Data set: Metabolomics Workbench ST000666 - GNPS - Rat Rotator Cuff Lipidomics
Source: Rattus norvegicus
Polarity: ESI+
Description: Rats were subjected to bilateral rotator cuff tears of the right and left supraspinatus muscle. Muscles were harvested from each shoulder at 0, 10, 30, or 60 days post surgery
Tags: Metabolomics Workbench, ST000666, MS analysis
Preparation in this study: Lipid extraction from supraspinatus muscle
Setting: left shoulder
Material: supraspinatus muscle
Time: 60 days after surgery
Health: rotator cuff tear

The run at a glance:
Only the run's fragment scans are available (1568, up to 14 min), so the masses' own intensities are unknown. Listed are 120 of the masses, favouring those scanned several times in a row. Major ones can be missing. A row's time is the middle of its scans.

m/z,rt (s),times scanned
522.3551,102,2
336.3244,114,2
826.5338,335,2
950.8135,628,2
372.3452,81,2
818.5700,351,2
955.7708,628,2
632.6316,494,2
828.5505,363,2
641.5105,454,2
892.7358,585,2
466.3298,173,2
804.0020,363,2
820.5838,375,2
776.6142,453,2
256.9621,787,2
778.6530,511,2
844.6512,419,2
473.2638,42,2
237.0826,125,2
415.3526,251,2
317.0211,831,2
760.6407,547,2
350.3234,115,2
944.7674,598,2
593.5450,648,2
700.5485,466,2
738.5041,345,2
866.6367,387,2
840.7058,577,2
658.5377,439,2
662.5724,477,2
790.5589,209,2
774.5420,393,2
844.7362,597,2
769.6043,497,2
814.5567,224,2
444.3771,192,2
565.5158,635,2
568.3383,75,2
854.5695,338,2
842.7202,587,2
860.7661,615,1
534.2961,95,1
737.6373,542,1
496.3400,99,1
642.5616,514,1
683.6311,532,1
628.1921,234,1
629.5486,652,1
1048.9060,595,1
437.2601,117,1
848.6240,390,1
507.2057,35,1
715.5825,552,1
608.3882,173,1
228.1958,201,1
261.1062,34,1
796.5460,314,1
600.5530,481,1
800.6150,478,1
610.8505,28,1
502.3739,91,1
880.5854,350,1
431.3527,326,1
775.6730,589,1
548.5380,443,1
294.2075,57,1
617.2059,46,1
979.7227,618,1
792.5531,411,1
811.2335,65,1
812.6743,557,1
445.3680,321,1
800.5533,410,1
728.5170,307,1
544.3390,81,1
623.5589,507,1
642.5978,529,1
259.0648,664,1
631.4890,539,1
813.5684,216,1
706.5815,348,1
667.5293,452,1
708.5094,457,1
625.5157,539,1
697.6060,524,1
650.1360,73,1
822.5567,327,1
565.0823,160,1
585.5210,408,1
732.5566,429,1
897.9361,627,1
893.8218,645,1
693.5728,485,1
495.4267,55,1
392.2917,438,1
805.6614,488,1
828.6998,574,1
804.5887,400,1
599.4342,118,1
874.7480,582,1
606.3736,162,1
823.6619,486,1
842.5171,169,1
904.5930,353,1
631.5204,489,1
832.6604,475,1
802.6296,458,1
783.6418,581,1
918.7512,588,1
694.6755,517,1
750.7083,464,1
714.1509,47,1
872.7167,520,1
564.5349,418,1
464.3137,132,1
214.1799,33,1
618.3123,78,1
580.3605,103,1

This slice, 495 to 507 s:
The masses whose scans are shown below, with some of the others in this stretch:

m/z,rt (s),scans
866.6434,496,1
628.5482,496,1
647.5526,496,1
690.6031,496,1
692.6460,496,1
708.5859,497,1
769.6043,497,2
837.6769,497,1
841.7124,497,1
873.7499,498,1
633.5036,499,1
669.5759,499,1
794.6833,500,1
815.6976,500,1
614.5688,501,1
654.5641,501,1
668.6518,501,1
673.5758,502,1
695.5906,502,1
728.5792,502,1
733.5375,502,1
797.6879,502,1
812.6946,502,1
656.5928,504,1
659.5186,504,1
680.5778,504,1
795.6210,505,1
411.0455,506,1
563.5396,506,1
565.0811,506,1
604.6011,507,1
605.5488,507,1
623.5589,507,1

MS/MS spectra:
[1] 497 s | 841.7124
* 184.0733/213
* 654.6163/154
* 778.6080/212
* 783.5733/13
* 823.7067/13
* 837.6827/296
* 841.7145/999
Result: Fragments are those of a sphingomyelin. Mass fits SM 44:2;O2, C49H97N2O6P, as [M+H]+.

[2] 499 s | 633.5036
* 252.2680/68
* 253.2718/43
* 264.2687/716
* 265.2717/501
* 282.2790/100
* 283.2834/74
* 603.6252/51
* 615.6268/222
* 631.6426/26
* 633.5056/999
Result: Composition C37H70NaO6+; not identified further. Another ion of the same compound would help confirm this.

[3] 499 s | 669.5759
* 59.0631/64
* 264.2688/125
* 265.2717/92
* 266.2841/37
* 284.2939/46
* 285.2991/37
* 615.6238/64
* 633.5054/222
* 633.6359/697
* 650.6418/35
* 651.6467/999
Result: Reads as inorganic or metal-containing ion. (p = 0.80)

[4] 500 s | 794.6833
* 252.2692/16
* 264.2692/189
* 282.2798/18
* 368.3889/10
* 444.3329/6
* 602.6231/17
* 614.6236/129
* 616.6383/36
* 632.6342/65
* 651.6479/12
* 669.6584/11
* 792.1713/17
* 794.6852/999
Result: Peaks explained: 614.6236 C42H80NO+, 264.2692 C18H34N+. Likely formula C48H93NO8 ([M+H-H2O]+, ion C48H92NO7+). (p = 0.99)

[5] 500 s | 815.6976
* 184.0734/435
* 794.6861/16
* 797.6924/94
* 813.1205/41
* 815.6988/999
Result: Level 3: SM 42:1;O2 | C47H95N2O6P | [M+H]+.

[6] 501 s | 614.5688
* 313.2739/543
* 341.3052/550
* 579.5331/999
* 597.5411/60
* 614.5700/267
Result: DG 16:0_18:0, C37H72O5, [M+NH4]+; diacylglycerol by its class-specific fragments.

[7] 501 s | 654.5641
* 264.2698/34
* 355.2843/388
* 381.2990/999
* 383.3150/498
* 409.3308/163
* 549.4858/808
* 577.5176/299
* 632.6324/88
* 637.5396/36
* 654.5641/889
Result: Composition C39H76NO6+; not identified further. (p = 0.99) Class: Glycerolipids.

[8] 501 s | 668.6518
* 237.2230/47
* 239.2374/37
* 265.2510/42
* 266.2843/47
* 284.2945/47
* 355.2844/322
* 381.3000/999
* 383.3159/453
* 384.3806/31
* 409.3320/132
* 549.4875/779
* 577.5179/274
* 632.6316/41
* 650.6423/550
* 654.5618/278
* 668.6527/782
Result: Tentative composition C42H86NO4+. Some main peaks are unassigned, so the spectrum may be mixed.

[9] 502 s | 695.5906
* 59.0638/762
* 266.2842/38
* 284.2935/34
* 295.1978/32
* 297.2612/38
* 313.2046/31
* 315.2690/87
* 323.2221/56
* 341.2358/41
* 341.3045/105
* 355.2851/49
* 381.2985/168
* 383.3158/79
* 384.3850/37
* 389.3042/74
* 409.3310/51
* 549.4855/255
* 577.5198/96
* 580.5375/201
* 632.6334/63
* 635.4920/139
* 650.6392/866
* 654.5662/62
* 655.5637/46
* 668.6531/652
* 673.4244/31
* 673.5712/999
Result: Composition C41H79N2O6+; not identified further. Another ion of the same compound would help confirm this.

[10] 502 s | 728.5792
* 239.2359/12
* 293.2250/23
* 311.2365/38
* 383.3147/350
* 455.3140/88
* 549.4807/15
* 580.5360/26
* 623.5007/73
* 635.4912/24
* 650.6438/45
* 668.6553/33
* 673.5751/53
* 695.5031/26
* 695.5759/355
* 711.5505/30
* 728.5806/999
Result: Tentative composition C45H78NO6+. This scan alone may not settle the call. (p = 0.74)

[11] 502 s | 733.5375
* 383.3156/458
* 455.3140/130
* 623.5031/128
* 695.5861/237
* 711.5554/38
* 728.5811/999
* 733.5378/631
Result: Tentative composition C45H74NaO6+. Another ion of the same compound would help confirm this.

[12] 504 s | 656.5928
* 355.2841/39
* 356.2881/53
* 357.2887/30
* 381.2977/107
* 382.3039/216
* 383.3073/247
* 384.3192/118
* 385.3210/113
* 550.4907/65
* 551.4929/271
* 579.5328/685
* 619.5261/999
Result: Composition C41H79NNaO3+; not identified further. Another ion of the same compound would help confirm this. Some main peaks are unassigned, so the spectrum may be mixed.

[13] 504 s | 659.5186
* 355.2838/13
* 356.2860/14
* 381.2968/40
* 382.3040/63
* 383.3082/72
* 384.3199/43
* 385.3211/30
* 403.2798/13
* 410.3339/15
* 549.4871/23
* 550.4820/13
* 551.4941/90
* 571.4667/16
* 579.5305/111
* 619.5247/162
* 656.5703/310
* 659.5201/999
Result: Composition C39H72NaO6+; not identified further. Another ion of the same compound would help confirm this.

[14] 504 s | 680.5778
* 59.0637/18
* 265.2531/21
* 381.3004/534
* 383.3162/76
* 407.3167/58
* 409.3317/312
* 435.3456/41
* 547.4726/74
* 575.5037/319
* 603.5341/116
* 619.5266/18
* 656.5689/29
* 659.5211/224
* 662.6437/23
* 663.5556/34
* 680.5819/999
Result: Assigned ions: 603.5341 C39H71O4+, 575.5037 C37H67O4+, 547.4726 C35H63O4+, 409.3317 C25H45O4+, 383.3162 C23H43O4+, 381.3004 C23H41O4+. triacylglycerol; TG 38:2; C41H74O6; [M+NH4]+.

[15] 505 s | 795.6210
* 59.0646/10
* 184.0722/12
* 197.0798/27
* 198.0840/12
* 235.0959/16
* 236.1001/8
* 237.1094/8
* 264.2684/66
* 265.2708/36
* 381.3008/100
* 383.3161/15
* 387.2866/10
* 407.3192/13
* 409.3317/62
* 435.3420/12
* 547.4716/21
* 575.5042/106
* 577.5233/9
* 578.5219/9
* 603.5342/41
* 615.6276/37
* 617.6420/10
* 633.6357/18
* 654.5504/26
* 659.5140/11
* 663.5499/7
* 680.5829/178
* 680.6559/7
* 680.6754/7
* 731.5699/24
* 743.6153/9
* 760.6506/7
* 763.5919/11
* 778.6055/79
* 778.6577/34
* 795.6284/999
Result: Tentative composition C49H83N2O6+. Another ion of the same compound would help confirm this. (p = 0.64)

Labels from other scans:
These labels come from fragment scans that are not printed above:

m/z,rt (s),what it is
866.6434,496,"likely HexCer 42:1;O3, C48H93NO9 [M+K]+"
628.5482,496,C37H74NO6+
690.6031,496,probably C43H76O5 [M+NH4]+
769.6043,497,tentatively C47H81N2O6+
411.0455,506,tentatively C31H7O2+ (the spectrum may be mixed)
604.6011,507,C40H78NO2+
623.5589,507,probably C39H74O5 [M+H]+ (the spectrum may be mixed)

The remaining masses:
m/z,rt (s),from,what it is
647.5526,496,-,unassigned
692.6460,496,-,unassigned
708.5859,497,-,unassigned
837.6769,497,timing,probably [M+Na]+ of the molecule that gives 815.6976 (SM 42:1;O2)
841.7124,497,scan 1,"SM 44:2;O2, C49H97N2O6P [M+H]+"
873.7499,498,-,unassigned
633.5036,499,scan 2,probably C37H70NaO6+
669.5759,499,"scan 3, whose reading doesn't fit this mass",unassigned
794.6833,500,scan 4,probably C48H93NO8 [M+H-H2O]+
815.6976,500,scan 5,"SM 42:1;O2, C47H95N2O6P [M+H]+"
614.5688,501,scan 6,"DG 16:0_18:0, C37H72O5 [M+NH4]+"
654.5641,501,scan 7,C39H76NO6+
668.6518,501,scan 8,tentatively C42H86NO4+ (the spectrum may be mixed)
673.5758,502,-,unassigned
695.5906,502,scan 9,probably C41H79N2O6+
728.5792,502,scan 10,tentatively C45H78NO6+
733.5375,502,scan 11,tentatively C45H74NaO6+
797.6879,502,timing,probably [M+H-H2O]+ of the molecule that gives 815.6976 (SM 42:1;O2)
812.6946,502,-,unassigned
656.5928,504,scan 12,probably C41H79NNaO3+ (the spectrum may be mixed)
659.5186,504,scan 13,probably C39H72NaO6+
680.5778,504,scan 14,"TG 38:2, C41H74O6 [M+NH4]+"
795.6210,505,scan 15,tentatively C49H83N2O6+
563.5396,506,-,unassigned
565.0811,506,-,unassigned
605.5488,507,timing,probably [M+H-H2O]+ of the molecule that gives 623.5589 (C39H74O5)

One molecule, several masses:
- At 500 s, 3 masses probably come from one molecule, SM 42:1;O2 (C47H95N2O6P): 815.6976 [M+H]+, 837.6769 [M+Na]+ and 797.6879 [M+H-H2O]+.
- At 507 s, 2 masses probably come from one molecule, C39H74O5: 623.5589 [M+H]+ and 605.5488 [M+H-H2O]+.